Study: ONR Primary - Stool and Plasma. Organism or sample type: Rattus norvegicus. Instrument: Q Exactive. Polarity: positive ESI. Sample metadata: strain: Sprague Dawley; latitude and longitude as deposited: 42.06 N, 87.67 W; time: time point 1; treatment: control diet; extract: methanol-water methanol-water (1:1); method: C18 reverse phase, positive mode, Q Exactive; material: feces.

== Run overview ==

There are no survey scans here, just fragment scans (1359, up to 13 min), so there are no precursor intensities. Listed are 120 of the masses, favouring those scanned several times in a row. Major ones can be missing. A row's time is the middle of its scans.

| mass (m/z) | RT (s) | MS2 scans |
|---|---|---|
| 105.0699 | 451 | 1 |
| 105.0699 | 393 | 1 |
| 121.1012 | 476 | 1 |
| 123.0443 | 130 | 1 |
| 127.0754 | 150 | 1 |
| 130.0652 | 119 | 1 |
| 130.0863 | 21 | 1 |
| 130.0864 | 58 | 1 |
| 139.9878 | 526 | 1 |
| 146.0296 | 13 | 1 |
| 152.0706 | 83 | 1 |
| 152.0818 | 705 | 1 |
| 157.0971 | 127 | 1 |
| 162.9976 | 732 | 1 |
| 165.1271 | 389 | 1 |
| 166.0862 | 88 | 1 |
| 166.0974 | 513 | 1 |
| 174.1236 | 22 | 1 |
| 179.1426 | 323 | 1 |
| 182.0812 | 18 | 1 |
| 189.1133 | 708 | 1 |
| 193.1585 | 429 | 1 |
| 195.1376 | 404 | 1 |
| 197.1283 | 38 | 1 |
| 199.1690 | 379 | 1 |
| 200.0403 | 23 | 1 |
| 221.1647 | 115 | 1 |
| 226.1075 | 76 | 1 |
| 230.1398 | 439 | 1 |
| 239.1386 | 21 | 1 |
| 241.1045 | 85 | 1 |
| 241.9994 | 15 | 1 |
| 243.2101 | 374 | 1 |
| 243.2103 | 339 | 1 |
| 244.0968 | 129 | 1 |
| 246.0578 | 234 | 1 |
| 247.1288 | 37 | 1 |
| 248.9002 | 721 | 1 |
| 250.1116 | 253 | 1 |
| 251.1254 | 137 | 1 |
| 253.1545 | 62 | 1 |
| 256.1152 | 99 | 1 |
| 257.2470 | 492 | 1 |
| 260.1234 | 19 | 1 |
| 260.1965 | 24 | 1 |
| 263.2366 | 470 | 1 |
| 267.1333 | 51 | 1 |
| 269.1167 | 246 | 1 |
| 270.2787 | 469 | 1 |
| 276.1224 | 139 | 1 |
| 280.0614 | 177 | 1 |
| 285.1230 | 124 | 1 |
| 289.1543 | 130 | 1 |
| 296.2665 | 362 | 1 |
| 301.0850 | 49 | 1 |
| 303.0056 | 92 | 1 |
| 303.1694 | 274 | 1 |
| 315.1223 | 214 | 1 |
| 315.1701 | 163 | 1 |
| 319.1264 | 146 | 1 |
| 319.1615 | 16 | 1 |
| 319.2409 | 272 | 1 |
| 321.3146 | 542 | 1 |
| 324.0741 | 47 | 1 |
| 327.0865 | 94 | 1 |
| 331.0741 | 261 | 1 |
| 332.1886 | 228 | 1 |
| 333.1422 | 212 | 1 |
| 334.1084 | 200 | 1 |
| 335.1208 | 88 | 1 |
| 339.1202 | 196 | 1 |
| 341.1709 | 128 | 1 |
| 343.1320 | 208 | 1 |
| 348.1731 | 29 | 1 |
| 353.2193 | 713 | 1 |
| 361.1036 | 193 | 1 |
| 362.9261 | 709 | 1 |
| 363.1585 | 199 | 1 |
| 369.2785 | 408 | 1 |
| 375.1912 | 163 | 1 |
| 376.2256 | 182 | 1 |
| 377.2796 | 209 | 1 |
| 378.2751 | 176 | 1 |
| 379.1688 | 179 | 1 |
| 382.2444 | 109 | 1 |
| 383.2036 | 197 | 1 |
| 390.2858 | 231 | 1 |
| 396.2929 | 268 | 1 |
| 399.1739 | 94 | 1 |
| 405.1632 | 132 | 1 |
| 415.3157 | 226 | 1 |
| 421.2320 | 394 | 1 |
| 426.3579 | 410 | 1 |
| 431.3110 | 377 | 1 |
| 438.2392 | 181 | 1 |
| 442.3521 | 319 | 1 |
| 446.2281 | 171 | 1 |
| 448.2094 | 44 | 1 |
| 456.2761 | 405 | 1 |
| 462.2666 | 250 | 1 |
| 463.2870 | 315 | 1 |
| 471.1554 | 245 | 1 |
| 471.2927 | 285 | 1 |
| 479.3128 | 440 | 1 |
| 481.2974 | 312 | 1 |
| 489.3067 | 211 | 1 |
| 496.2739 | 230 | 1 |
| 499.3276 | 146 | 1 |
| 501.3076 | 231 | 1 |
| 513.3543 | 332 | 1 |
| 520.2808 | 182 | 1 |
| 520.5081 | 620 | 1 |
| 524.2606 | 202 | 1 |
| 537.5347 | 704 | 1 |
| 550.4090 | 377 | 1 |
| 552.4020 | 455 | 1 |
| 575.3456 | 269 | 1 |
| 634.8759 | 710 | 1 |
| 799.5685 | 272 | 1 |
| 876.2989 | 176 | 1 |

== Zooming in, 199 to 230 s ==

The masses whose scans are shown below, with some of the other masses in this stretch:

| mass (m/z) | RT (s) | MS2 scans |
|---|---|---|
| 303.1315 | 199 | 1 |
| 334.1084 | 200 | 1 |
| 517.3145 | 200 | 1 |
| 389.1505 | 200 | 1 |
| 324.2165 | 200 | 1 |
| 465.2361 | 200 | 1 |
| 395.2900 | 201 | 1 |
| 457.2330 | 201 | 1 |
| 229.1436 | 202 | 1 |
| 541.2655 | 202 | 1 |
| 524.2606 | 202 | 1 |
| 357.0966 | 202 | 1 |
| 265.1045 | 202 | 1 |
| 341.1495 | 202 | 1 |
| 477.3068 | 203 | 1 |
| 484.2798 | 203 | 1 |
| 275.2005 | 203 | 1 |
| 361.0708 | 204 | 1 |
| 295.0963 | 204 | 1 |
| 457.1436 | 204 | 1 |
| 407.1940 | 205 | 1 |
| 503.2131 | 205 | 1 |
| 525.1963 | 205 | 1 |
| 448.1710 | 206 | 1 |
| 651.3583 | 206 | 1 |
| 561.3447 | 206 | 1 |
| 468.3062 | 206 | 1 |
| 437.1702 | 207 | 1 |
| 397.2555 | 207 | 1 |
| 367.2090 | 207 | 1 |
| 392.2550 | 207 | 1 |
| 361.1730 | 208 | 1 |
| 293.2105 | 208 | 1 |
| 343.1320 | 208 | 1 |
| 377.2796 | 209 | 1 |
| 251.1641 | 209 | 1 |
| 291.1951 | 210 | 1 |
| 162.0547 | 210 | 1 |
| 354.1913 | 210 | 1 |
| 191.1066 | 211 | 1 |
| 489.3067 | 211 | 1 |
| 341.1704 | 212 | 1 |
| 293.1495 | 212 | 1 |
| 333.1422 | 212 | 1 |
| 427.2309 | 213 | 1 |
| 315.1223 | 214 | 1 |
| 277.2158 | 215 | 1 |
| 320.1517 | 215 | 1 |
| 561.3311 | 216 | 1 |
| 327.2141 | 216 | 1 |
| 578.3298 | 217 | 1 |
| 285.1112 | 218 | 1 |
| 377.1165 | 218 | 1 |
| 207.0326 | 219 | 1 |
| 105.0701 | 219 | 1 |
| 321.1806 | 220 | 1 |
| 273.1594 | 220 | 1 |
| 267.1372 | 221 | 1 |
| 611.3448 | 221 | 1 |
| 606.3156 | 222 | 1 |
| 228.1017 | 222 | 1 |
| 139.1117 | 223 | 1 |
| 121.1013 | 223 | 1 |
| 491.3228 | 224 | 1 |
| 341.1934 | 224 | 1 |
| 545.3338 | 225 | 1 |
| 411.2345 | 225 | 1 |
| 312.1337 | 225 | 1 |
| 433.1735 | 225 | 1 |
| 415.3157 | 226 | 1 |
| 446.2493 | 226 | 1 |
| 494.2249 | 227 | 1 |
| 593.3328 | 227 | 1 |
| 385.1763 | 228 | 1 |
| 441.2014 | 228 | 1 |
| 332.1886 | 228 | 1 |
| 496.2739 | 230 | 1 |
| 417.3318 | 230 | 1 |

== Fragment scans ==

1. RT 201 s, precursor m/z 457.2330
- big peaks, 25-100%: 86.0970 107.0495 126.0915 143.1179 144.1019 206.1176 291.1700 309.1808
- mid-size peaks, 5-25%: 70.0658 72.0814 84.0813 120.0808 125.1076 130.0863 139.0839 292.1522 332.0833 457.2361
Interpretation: Tentative composition C25H33N2O6+. Confidence 0.50.
Candidates for C25H32N2O6 [M+H]+, with the chance of each:
12% O=C(O)CCCN(CCCNC(=O)CCc1ccc(O)cc1)C(=O)CCc1ccc(O)cc1 (in silico)
88% other
Fragment ions:
457.2361: C25H33N2O6+ (precursor)
309.1808: C16H25N2O4+
291.1700: C16H23N2O3+
206.1176: C12H16NO2+
144.1019: C7H14NO2+
143.1179: C7H15N2O+
130.0863: C6H12NO2+
126.0915: C7H12NO+
125.1076: C7H13N2+
120.0808: C8H10N+
107.0495: C7H7O+
86.0970: C5H12N+
84.0813: C5H10N+
72.0814: C4H10N+
70.0658: C4H8N+

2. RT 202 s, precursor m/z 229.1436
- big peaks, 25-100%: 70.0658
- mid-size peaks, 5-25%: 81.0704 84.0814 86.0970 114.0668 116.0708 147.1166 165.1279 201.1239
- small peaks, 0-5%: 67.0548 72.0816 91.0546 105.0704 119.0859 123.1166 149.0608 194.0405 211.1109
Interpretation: By mass alone: 165.1279 C11H17O+, 86.0970 C5H12N+, 84.0814 C5H10N+, 81.0704 C6H9+, 70.0658 C4H8N+. Commonly read as 86.0970 (leucine or isoleucine immonium), 70.0658 (proline immonium), though other structures fit. Tentative formulas, best first: C13H17N4+, score 0.09.

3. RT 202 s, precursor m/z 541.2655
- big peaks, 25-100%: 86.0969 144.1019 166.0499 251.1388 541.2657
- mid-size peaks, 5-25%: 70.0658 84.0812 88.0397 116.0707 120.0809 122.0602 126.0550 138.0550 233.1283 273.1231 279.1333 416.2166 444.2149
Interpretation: By mass alone: 144.1019 C7H14NO2+, 138.0550 C7H8NO2+, 126.0550 C6H8NO2+, 122.0602 C7H8NO+, 120.0809 C8H10N+, 116.0707 C5H10NO2+, 88.0397 C3H6NO2+, 86.0969 C5H12N+, 84.0812 C5H10N+, 70.0658 C4H8N+. Commonly read as 86.0969 (leucine or isoleucine immonium), 70.0658 (proline immonium), though other structures fit.

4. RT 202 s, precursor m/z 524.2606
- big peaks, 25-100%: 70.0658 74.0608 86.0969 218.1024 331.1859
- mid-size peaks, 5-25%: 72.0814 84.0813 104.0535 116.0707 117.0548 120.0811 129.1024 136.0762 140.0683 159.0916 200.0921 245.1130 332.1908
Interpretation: By mass alone: 159.0916 C10H11N2+, 136.0762 C8H10NO+, 129.1024 C6H13N2O+, 120.0811 C8H10N+, 117.0548 C5H9O3+, 116.0707 C5H10NO2+, 86.0969 C5H12N+, 84.0813 C5H10N+, 72.0814 C4H10N+, 70.0658 C4H8N+. Commonly read as 120.0811 (phenylalanine immonium), 86.0969 (leucine or isoleucine immonium), 84.0813 (lysine or pipecolate immonium), though other structures fit.

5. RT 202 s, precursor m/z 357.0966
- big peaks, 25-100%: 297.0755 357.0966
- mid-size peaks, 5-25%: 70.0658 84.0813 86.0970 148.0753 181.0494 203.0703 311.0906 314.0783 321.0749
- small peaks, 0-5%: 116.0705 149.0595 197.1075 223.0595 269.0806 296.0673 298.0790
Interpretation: Precursor loses C2H4O2 to 297.0755. By mass alone: 116.0705 C5H10NO2+, 86.0970 C5H12N+, 84.0813 C5H10N+, 70.0658 C4H8N+. Commonly read as 86.0970 (leucine or isoleucine immonium), 84.0813 (lysine or pipecolate immonium), 70.0658 (proline immonium), though other structures fit.

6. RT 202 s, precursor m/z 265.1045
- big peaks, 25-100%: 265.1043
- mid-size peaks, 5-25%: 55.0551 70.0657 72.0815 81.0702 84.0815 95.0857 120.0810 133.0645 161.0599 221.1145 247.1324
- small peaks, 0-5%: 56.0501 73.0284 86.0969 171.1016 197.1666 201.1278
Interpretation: Precursor loses CO2 to 221.1145. By mass alone: 171.1016 C9H15O3+, 120.0810 C8H10N+, 95.0857 C7H11+, 81.0702 C6H9+, 73.0284 C3H5O2+, 70.0657 C4H8N+, 56.0501 C3H6N+. Commonly read as 120.0810 (phenylalanine immonium), 70.0657 (proline immonium), though other structures fit.

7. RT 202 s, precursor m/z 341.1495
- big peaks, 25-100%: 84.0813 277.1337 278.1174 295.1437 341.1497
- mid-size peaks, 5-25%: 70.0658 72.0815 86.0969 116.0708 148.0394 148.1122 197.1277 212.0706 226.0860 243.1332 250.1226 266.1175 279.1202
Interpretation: Ion C19H21N2O4+; neutral C19H20N2O4, RDBE 11; structure open.
Fragment ions:
341.1497: C19H21N2O4+ (precursor)
295.1437: C18H19N2O2+
278.1174: C18H16NO2+
277.1337: C18H17N2O+
266.1175: C17H16NO2+
250.1226: C17H16NO+
226.0860: C14H12NO2+
212.0706: C13H10NO2+
148.1122: C10H14N+
148.0394: C8H6NO2+
116.0708: C5H10NO2+
86.0969: C5H12N+
84.0813: C5H10N+
72.0815: C4H10N+
70.0658: C4H8N+

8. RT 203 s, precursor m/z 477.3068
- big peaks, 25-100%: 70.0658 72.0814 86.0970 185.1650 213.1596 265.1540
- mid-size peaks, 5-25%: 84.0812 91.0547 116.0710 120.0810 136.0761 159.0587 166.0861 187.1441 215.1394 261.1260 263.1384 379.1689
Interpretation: Likely formula C25H40N4O5 ([M+H]+, ion C25H41N4O5+). Confidence 0.96. Class: Polypeptides.
Candidates for C25H40N4O5 [M+H]+, with the chance of each:
19% CCC(C)C(N)C(=O)NC(C(=O)NC(C(=O)NC(Cc1ccccc1)C(=O)O)C(C)C)C(C)C (in silico)
3% CC(C)CC(N)C(=O)NC(C(=O)NC(C(=O)NC(Cc1ccccc1)C(=O)O)C(C)C)C(C)C (in silico)
78% other
Fragment ions:
265.1540: C14H21N2O3+
263.1384: C14H19N2O3+
215.1394: C10H19N2O3+
213.1596: C11H21N2O2+
187.1441: C9H19N2O2+
185.1650: C10H21N2O+
166.0861: C9H12NO2+
136.0761: C8H10NO+
120.0810: C8H10N+
116.0710: C5H10NO2+
91.0547: C7H7+
86.0970: C5H12N+
84.0812: C5H10N+
72.0814: C4H10N+
70.0658: C4H8N+

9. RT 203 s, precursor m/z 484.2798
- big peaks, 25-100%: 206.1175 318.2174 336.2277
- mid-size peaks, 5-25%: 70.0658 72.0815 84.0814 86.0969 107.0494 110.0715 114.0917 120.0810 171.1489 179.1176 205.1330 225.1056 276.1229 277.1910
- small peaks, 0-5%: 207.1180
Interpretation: [M+H]+ of C27H37N3O5; best candidate, uncertain: CC(=O)NCCCCN(CCCNC(=O)CCc1ccc(O)cc1)C(=O)CCc1ccc(O)cc1. Confidence 0.64.
Candidates for C27H37N3O5 [M+H]+, with the chance of each:
64% CC(=O)NCCCCN(CCCNC(=O)CCc1ccc(O)cc1)C(=O)CCc1ccc(O)cc1
36% other
Fragment ions:
336.2277: C18H30N3O3+
318.2174: C18H28N3O2+
277.1910: C16H25N2O2+
276.1229: C15H18NO4+
206.1175: C12H16NO2+
205.1330: C12H17N2O+
179.1176: C10H15N2O+
171.1489: C9H19N2O+
120.0810: C8H10N+
114.0917: C6H12NO+
110.0715: C5H8N3+
107.0494: C7H7O+
86.0969: C5H12N+
84.0814: C5H10N+
72.0815: C4H10N+
70.0658: C4H8N+

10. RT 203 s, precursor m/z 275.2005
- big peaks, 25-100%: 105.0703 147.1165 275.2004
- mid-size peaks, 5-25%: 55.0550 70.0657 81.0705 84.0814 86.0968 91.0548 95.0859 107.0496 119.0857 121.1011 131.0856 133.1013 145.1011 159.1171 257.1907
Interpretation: Precursor loses H2O to 257.1907. By mass alone: 159.1171 C12H15+, 147.1165 C11H15+, 145.1011 C11H13+, 133.1013 C10H13+, 131.0856 C10H11+, 121.1011 C9H13+, 119.0857 C9H11+, 107.0496 C7H7O+, 105.0703 C8H9+, 95.0859 C7H11+, 91.0548 C7H7+, 86.0968 C5H12N+, 84.0814 C5H10N+, 81.0705 C6H9+, 70.0657 C4H8N+. Commonly read as 91.0548 (benzyl or tropylium), 86.0968 (leucine or isoleucine immonium), 84.0814 (lysine or pipecolate immonium), though other structures fit.

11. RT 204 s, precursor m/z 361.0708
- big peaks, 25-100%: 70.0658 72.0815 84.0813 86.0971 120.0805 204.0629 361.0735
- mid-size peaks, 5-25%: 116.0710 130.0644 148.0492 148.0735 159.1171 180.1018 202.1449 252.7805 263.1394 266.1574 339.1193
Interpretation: By mass alone: 159.1171 C12H15+, 120.0805 C8H10N+, 116.0710 C5H10NO2+, 86.0971 C5H12N+, 84.0813 C5H10N+, 72.0815 C4H10N+, 70.0658 C4H8N+. Commonly read as 120.0805 (phenylalanine immonium), 86.0971 (leucine or isoleucine immonium), 84.0813 (lysine or pipecolate immonium), though other structures fit. Tentative formulas, best first: C18H15N2NaO3P+, score 0.13.

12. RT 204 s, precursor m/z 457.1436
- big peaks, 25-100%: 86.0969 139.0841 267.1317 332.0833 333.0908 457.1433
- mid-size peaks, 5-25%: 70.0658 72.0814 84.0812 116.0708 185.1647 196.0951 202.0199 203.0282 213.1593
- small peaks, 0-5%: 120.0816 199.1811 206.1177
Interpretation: By mass alone: 116.0708 C5H10NO2+, 86.0969 C5H12N+, 84.0812 C5H10N+, 72.0814 C4H10N+, 70.0658 C4H8N+. Commonly read as 86.0969 (leucine or isoleucine immonium), though other structures fit.

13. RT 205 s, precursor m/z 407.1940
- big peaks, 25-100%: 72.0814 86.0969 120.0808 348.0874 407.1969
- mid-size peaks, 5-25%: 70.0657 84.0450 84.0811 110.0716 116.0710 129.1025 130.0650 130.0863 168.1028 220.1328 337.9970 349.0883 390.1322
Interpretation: Likely formula C22H28N2O4 ([M+Na]+, ion C22H28N2NaO4+). This ion alone may not settle the call. Confidence 0.86.
Fragment ions:
407.1969: C22H28N2NaO4+ (precursor)
220.1328: C13H18NO2+
168.1028: C9H14NO2+
130.0863: C6H12NO2+
130.0650: C9H8N+
129.1025: C6H13N2O+
120.0808: C8H10N+
116.0710: C5H10NO2+
86.0969: C5H12N+
84.0811: C5H10N+
84.0450: C4H6NO+
72.0814: C4H10N+
70.0657: C4H8N+

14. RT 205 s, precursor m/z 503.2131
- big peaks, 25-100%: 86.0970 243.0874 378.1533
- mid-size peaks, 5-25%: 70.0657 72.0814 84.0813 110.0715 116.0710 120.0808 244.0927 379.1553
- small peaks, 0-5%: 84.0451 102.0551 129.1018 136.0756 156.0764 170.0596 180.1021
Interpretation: By mass alone: 120.0808 C8H10N+, 116.0710 C5H10NO2+, 110.0715 C5H8N3+, 86.0970 C5H12N+, 84.0813 C5H10N+, 72.0814 C4H10N+, 70.0657 C4H8N+. Commonly read as 86.0970 (leucine or isoleucine immonium), 70.0657 (proline immonium), though other structures fit. Tentative formulas, best first: C24H31N4O8+, score 0.11.

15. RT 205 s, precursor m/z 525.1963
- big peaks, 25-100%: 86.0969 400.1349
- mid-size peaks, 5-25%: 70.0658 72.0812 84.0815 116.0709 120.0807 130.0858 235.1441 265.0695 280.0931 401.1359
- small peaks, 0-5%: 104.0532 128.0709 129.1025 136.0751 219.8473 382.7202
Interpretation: By mass alone: 120.0807 C8H10N+, 116.0709 C5H10NO2+, 86.0969 C5H12N+, 84.0815 C5H10N+, 72.0812 C4H10N+, 70.0658 C4H8N+. Commonly read as 86.0969 (leucine or isoleucine immonium), 84.0815 (lysine or pipecolate immonium), 70.0658 (proline immonium), though other structures fit.

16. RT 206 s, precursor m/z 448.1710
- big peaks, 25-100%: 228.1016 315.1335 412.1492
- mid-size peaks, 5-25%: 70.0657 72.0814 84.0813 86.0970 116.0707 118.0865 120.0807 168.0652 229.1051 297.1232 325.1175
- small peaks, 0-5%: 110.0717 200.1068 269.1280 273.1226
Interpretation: By mass alone: 120.0807 C8H10N+, 118.0865 C5H12NO2+, 116.0707 C5H10NO2+, 86.0970 C5H12N+, 84.0813 C5H10N+, 72.0814 C4H10N+, 70.0657 C4H8N+. Commonly read as 86.0970 (leucine or isoleucine immonium), 70.0657 (proline immonium), though other structures fit.

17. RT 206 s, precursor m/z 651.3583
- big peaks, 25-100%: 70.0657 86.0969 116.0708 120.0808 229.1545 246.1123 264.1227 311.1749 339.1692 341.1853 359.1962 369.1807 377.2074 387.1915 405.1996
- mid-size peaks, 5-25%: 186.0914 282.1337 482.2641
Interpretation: Likely formula C32H50N4O10 ([M+H]+, ion C32H51N4O10+). Confidence 0.87.
Fragment ions:
482.2641: C24H38N2O8+•
405.1996: C16H29N4O8+
387.1915: C21H27N2O5+
377.2074: C20H29N2O5+
369.1807: C21H25N2O4+
359.1962: C20H27N2O4+
341.1853: C20H25N2O3+
339.1692: C17H25NO6+•
311.1749: C19H23N2O2+
282.1337: C14H20NO5+
264.1227: C14H18NO4+
246.1123: C14H16NO3+
229.1545: C11H21N2O3+
186.0914: C12H12NO+
120.0808: C8H10N+
116.0708: C5H10NO2+
86.0969: C5H12N+
70.0657: C4H8N+

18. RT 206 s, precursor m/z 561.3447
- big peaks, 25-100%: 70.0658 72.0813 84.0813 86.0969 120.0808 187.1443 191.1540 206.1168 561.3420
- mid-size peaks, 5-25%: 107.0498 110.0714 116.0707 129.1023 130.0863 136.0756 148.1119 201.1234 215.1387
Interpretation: By mass alone: 148.1119 C10H14N+, 136.0756 C8H10NO+, 130.0863 C6H12NO2+, 129.1023 C6H13N2O+, 120.0808 C8H10N+, 116.0707 C5H10NO2+, 110.0714 C5H8N3+, 107.0498 C7H7O+, 86.0969 C5H12N+, 84.0813 C5H10N+, 72.0813 C4H10N+, 70.0658 C4H8N+. Commonly read as 120.0808 (phenylalanine immonium), 110.0714 (histidine immonium), 86.0969 (leucine or isoleucine immonium), though other structures fit.

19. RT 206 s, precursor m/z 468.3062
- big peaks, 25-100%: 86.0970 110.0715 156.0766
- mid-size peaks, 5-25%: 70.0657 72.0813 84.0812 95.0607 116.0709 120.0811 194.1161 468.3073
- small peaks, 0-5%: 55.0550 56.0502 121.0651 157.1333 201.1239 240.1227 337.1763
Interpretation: Likely formula C24H41N3O6 ([M+H]+, ion C24H42N3O6+). Confidence 0.88. Class: Carboxylic acids and derivatives. This scan alone may not settle the call.
Fragment ions:
468.3073: C24H42N3O6+ (precursor)
240.1227: C12H18NO4+
201.1239: C9H17N2O3+
156.0766: C6H10N3O2+
120.0811: C8H10N+
116.0709: C5H10NO2+
110.0715: C5H8N3+
95.0607: C5H7N2+
86.0970: C5H12N+
84.0812: C5H10N+
72.0813: C4H10N+
70.0657: C4H8N+

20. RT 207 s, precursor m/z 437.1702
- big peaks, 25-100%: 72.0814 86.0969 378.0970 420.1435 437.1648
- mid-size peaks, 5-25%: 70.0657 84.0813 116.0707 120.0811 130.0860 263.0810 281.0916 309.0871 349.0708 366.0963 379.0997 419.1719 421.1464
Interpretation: Tentative composition C24H25N2O6+. Confidence 0.82.
Fragment ions:
420.1435: C24H22NO6+
378.0970: C21H16NO6+
366.0963: C20H16NO6+
349.0708: C20H13O6+
309.0871: C17H13N2O4+
281.0916: C16H13N2O3+
263.0810: C16H11N2O2+
130.0860: C6H12NO2+
120.0811: C8H10N+
116.0707: C5H10NO2+
86.0969: C5H12N+
84.0813: C5H10N+
72.0814: C4H10N+
70.0657: C4H8N+

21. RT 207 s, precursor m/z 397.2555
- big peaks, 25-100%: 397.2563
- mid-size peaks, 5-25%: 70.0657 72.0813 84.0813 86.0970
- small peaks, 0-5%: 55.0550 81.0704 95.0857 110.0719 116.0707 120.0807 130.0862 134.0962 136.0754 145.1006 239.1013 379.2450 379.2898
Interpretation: Precursor loses H2O to 379.2450. By mass alone: 134.0962 C9H12N+, 130.0862 C6H12NO2+, 120.0807 C8H10N+, 116.0707 C5H10NO2+, 95.0857 C7H11+, 86.0970 C5H12N+, 84.0813 C5H10N+, 81.0704 C6H9+, 72.0813 C4H10N+, 70.0657 C4H8N+. Commonly read as 120.0807 (phenylalanine immonium), 86.0970 (leucine or isoleucine immonium), 84.0813 (lysine or pipecolate immonium), though other structures fit.

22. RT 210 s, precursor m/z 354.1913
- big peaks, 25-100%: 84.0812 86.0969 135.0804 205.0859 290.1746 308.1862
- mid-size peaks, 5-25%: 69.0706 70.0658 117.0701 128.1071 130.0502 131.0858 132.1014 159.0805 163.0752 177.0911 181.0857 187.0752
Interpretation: Likely formula C18H27NO6 ([M+H]+, ion C18H28NO6+). Confidence 0.92. Class: Carboxylic acids and derivatives.
Candidates for C18H27NO6 [M+H]+, with the chance of each:
47% CCC(C)C(NC(=O)CC1CCC(=O)C1CC=CCC(=O)O)C(=O)O
53% other
Fragment ions:
308.1862: C17H26NO4+
290.1746: C17H24NO3+
205.0859: C12H13O3+
187.0752: C12H11O2+
181.0857: C10H13O3+
177.0911: C11H13O2+
163.0752: C10H11O2+
159.0805: C11H11O+
135.0804: C9H11O+
132.1014: C6H14NO2+
131.0858: C10H11+
130.0502: C5H8NO3+
128.1071: C7H14NO+
117.0701: C9H9+
86.0969: C5H12N+
84.0812: C5H10N+
70.0658: C4H8N+
69.0706: C5H9+

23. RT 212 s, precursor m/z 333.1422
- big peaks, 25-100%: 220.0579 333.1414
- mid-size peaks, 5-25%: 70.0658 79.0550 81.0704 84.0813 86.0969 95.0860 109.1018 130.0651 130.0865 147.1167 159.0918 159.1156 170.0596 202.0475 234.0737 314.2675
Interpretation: Tentative composition C15H22N2NaO5+. Confidence 0.85. Class: Carboxylic acids and derivatives.
Candidates for C15H22N2O5 [M+Na]+, with the chance of each:
11% CC(C)CC(N)C(=O)NC(Cc1ccc(O)c(O)c1)C(=O)O
89% other
Fragment ions:
333.1414: C15H22N2NaO5+ (precursor)
234.0737: C10H13NNaO4+
220.0579: C9H11NNaO4+
202.0475: C9H9NNaO3+
170.0596: C11H8NO+
159.0918: C10H11N2+
147.1167: C11H15+
130.0865: C6H12NO2+
130.0651: C9H8N+
109.1018: C8H13+
95.0860: C7H11+
86.0969: C5H12N+
84.0813: C5H10N+
81.0704: C6H9+
79.0550: C6H7+
70.0658: C4H8N+

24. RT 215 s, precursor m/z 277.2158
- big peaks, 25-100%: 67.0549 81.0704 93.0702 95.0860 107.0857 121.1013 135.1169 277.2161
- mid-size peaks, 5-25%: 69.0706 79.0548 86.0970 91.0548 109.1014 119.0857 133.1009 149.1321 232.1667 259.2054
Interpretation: Lipid FA 18:3;O (C18H30O3, [M+H-H2O]+), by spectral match.
Fragment ions:
277.2161: C18H29O2+ (precursor)
149.1321: C11H17+
135.1169: C10H15+
133.1009: C10H13+
121.1013: C9H13+
119.0857: C9H11+
109.1014: C8H13+
107.0857: C8H11+
95.0860: C7H11+
93.0702: C7H9+
91.0548: C7H7+
81.0704: C6H9+
79.0548: C6H7+
69.0706: C5H9+
67.0549: C5H7+

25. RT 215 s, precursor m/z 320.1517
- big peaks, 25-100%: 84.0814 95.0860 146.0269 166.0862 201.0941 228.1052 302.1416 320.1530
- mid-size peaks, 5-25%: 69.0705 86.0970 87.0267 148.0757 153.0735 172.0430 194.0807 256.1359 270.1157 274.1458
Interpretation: Likely formula C14H25NO5S ([M+H]+, ion C14H26NO5S+). Confidence 0.92. Class: Carboxylic acids and derivatives.
Fragment ions:
320.1530: C14H26NO5S+ (precursor)
302.1416: C14H24NO4S+
270.1157: C13H20NO3S+
228.1052: C11H18NO2S+
201.0941: C10H17O2S+
172.0430: C7H10NO2S+
166.0862: C9H12NO2+
153.0735: C9H13S+
148.0757: C9H10NO+
146.0269: C5H8NO2S+
95.0860: C7H11+
87.0267: C4H7S+
86.0970: C5H12N+
84.0814: C5H10N+
69.0705: C5H9+

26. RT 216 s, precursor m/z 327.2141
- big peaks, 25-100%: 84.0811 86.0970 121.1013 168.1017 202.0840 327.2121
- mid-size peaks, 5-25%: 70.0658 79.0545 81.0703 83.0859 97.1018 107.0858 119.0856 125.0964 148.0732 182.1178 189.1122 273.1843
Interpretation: Precursor loses 3 H2O to 273.1843. By mass alone: 125.0964 C8H13O+, 121.1013 C9H13+, 119.0856 C9H11+, 107.0858 C8H11+, 97.1018 C7H13+, 86.0970 C5H12N+, 84.0811 C5H10N+, 83.0859 C6H11+, 81.0703 C6H9+, 79.0545 C6H7+, 70.0658 C4H8N+. Commonly read as 86.0970 (leucine or isoleucine immonium), 84.0811 (lysine or pipecolate immonium), 70.0658 (proline immonium), though other structures fit.

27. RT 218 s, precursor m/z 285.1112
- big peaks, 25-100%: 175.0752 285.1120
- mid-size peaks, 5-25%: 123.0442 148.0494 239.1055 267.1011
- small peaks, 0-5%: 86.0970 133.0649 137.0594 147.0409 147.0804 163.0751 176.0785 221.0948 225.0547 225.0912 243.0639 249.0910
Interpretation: The ion is C17H17O4+. Confidence 0.92.
Fragment ions:
285.1120: C17H17O4+ (precursor)
267.1011: C17H15O3+
249.0910: C17H13O2+
175.0752: C11H11O2+
163.0751: C10H11O2+
123.0442: C7H7O2+

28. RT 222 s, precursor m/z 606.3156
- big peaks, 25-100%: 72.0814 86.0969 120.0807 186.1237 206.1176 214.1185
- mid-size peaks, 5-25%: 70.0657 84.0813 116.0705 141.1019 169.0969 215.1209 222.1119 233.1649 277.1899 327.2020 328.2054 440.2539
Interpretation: By mass alone: 120.0807 C8H10N+, 116.0705 C5H10NO2+, 86.0969 C5H12N+, 84.0813 C5H10N+, 72.0814 C4H10N+, 70.0657 C4H8N+. Commonly read as 120.0807 (phenylalanine immonium), 86.0969 (leucine or isoleucine immonium), 70.0657 (proline immonium), though other structures fit.

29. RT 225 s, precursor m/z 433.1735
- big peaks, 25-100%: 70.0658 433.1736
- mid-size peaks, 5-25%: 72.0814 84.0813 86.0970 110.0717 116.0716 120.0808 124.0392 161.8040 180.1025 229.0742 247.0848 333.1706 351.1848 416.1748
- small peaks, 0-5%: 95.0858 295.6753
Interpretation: [M+Na]+ of C23H26N2O5; best candidate, uncertain: COc1cc(C=CC(=O)NCCCCNC(=O)C=Cc2ccc(O)cc2)ccc1O. This ion alone may not settle the call. Confidence 0.66.
Fragment ions:
433.1736: C23H26N2NaO5+ (precursor)
333.1706: C19H25O5+
247.0848: C14H12N2NaO+
229.0742: C14H10N2Na+
180.1025: C10H14NO2+
124.0392: C6H6NO2+
120.0808: C8H10N+
116.0716: C5H10NO2+
95.0858: C7H11+
86.0970: C5H12N+
84.0813: C5H10N+
72.0814: C4H10N+
70.0658: C4H8N+

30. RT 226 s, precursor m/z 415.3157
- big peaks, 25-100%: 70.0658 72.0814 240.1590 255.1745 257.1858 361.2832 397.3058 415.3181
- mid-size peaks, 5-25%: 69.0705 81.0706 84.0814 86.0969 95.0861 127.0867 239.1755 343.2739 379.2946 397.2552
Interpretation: Likely formula C22H42N2O5 ([M+H]+, ion C22H43N2O5+). Confidence 0.86.
Fragment ions:
415.3181: C22H43N2O5+ (precursor)
397.3058: C22H41N2O4+
379.2946: C22H39N2O3+
343.2739: C22H35N2O+
257.1858: C13H25N2O3+
240.1590: C13H22NO3+
239.1755: C13H23N2O2+
127.0867: C6H11N2O+
95.0861: C7H11+
86.0969: C5H12N+
84.0814: C5H10N+
81.0706: C6H9+
72.0814: C4H10N+
70.0658: C4H8N+
69.0705: C5H9+

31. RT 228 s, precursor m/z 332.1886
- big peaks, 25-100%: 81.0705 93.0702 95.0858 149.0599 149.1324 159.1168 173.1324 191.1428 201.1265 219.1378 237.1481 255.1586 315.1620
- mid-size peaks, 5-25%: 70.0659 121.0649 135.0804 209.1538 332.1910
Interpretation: The ion is C16H30NO4S+. Confidence 0.90.
Fragment ions:
332.1910: C16H30NO4S+ (precursor)
315.1620: C16H27O4S+
255.1586: C14H23O4+
237.1481: C14H21O3+
219.1378: C14H19O2+
209.1538: C13H21O2+
191.1428: C13H19O+
173.1324: C13H17+
159.1168: C12H15+
149.1324: C11H17+
149.0599: C9H9O2+
135.0804: C9H11O+
121.0649: C8H9O+
95.0858: C7H11+
93.0702: C7H9+
81.0705: C6H9+

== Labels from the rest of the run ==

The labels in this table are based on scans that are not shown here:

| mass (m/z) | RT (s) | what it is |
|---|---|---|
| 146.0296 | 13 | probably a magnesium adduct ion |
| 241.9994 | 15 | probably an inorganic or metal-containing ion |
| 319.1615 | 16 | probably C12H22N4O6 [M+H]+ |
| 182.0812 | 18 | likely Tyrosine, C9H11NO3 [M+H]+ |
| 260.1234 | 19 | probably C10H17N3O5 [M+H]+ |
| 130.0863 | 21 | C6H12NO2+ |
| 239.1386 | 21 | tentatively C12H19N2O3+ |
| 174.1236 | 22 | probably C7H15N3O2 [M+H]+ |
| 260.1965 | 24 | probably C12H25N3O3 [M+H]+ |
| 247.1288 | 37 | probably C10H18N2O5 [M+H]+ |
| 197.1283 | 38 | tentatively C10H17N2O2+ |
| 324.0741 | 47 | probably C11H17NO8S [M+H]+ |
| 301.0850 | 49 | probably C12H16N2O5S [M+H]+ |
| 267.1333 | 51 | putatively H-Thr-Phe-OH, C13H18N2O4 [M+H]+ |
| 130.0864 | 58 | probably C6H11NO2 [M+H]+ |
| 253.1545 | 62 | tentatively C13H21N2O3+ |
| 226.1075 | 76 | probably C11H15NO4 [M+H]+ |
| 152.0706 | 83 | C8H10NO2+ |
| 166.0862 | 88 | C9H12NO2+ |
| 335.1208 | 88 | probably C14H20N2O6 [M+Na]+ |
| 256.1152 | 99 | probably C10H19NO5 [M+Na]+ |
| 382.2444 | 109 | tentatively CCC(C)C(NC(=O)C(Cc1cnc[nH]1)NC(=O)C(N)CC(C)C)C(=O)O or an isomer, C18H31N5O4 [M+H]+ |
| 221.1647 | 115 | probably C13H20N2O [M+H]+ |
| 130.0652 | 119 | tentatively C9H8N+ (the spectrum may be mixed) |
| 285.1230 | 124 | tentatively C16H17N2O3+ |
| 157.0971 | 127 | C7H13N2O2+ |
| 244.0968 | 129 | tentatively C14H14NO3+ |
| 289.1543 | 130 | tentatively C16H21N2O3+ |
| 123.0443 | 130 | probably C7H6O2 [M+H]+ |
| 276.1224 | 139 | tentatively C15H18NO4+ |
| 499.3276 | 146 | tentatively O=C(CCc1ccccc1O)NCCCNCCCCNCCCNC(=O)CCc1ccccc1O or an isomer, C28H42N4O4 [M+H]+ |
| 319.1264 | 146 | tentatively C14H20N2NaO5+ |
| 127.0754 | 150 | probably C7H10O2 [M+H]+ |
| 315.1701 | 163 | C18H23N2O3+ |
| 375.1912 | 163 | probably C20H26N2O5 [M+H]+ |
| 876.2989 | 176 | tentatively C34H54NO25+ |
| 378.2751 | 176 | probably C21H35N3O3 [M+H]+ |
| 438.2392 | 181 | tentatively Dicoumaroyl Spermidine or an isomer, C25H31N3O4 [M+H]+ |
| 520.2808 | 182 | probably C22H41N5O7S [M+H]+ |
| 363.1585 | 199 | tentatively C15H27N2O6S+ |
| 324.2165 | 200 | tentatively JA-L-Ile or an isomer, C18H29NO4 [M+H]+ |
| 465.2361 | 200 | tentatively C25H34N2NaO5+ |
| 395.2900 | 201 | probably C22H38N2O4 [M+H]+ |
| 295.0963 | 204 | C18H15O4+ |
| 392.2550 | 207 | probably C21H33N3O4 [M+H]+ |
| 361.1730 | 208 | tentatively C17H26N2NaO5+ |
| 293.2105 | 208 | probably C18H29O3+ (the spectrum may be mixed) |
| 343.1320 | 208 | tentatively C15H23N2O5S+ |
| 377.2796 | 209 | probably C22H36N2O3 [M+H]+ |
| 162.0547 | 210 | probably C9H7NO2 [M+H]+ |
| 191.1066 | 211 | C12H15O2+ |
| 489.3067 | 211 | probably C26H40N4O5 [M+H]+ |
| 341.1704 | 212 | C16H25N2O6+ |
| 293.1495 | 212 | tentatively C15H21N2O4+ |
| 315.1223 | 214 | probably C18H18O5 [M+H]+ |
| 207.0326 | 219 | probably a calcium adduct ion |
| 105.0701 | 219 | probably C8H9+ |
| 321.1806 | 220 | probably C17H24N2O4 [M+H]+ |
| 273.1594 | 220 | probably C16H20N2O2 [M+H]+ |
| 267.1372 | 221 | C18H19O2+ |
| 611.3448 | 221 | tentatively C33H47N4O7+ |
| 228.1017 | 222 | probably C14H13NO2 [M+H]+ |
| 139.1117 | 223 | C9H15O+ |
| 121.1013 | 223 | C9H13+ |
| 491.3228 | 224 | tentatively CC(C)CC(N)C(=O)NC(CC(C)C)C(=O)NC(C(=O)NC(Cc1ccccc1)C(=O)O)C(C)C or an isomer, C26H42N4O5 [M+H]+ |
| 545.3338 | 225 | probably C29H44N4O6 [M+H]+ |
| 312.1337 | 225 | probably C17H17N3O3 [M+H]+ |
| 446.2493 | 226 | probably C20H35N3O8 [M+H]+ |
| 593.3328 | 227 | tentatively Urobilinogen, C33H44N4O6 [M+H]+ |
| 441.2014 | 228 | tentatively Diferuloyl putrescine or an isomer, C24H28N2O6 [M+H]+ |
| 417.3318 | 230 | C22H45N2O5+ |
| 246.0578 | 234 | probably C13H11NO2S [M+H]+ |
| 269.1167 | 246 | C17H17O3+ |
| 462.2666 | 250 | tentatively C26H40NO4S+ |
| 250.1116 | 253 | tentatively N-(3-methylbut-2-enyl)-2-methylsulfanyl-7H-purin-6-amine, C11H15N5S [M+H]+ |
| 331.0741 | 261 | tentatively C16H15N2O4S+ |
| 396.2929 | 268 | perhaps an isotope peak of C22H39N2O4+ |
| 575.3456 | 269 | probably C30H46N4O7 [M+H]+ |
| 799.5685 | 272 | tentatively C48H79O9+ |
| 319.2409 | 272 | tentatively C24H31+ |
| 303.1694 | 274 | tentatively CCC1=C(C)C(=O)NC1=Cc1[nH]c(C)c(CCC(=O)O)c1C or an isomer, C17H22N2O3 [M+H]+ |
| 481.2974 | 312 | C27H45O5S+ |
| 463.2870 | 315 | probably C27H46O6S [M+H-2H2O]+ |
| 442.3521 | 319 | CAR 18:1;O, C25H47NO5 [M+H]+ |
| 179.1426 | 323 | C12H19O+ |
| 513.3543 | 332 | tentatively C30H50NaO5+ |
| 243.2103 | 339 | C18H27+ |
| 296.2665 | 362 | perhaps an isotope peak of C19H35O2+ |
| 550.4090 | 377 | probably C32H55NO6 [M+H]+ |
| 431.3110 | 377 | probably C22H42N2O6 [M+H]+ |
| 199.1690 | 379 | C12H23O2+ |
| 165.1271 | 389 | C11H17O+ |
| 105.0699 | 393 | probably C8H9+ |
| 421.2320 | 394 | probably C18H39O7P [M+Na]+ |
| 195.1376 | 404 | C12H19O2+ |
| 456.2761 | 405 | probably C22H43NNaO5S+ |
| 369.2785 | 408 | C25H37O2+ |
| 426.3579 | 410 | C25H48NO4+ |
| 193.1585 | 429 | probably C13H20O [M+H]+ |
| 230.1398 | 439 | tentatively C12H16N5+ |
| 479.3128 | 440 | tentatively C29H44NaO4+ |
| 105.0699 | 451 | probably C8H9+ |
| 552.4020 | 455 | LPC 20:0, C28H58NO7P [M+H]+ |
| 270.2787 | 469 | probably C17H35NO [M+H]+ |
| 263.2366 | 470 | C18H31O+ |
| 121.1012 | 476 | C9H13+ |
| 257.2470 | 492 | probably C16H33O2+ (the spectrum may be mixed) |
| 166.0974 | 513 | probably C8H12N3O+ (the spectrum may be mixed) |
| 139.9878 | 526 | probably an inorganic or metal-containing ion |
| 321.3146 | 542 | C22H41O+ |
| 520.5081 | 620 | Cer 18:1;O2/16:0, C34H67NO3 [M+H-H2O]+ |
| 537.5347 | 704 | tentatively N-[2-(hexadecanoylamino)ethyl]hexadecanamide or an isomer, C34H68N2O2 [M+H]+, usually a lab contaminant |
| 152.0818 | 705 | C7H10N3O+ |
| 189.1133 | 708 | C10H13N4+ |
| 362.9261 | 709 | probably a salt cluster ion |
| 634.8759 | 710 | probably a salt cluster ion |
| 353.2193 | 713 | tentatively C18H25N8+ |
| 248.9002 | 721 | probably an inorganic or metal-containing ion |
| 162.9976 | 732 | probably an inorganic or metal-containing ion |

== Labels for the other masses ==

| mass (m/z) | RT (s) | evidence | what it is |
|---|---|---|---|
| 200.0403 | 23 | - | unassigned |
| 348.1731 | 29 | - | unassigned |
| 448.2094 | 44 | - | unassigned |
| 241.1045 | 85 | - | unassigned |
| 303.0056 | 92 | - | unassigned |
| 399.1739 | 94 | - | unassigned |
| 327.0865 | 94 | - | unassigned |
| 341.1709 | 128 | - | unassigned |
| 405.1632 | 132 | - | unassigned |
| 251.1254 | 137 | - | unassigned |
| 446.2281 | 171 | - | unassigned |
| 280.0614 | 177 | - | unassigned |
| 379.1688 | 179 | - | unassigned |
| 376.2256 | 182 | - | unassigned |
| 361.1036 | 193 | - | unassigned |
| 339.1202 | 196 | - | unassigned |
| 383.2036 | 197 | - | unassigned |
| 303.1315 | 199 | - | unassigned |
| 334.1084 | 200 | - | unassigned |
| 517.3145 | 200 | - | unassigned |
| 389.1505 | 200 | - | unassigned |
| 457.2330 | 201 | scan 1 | tentatively C25H33N2O6+ |
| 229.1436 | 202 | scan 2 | unassigned |
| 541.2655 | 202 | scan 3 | unassigned |
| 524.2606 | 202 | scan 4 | unassigned |
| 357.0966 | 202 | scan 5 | unassigned |
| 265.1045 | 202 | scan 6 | unassigned |
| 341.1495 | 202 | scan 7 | C19H21N2O4+ |
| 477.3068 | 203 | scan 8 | probably C25H40N4O5 [M+H]+ |
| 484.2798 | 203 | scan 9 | tentatively CC(=O)NCCCCN(CCCNC(=O)CCc1ccc(O)cc1)C(=O)CCc1ccc(O)cc1, C27H37N3O5 [M+H]+ |
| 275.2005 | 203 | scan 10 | unassigned |
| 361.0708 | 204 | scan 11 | unassigned |
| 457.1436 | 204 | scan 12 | unassigned |
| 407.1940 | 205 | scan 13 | probably C22H28N2O4 [M+Na]+ |
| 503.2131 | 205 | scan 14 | unassigned |
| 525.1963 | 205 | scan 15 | unassigned |
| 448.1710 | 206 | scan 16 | unassigned |
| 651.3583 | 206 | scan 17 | probably C32H50N4O10 [M+H]+ |
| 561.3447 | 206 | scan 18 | unassigned |
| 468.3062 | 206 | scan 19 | probably C24H41N3O6 [M+H]+ |
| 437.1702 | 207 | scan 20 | tentatively C24H25N2O6+ |
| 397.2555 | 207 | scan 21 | unassigned |
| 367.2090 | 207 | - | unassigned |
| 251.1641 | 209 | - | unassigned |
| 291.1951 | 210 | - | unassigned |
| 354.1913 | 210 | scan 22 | probably C18H27NO6 [M+H]+ |
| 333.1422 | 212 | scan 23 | tentatively C15H22N2NaO5+ |
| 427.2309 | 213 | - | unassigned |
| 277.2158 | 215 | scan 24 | putatively FA 18:3;O, C18H30O3 [M+H-H2O]+ |
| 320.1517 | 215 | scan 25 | probably C14H25NO5S [M+H]+ |
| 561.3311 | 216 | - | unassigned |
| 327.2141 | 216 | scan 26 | unassigned |
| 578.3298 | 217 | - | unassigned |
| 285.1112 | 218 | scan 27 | C17H17O4+ |
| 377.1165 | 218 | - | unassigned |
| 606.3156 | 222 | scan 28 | unassigned |
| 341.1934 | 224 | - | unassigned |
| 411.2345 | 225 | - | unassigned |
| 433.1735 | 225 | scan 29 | tentatively COc1cc(C=CC(=O)NCCCCNC(=O)C=Cc2ccc(O)cc2)ccc1O, C23H26N2O5 [M+Na]+ |
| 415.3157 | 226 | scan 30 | probably C22H42N2O5 [M+H]+ |
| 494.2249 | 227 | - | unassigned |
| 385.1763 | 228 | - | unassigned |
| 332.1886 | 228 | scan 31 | C16H30NO4S+ |
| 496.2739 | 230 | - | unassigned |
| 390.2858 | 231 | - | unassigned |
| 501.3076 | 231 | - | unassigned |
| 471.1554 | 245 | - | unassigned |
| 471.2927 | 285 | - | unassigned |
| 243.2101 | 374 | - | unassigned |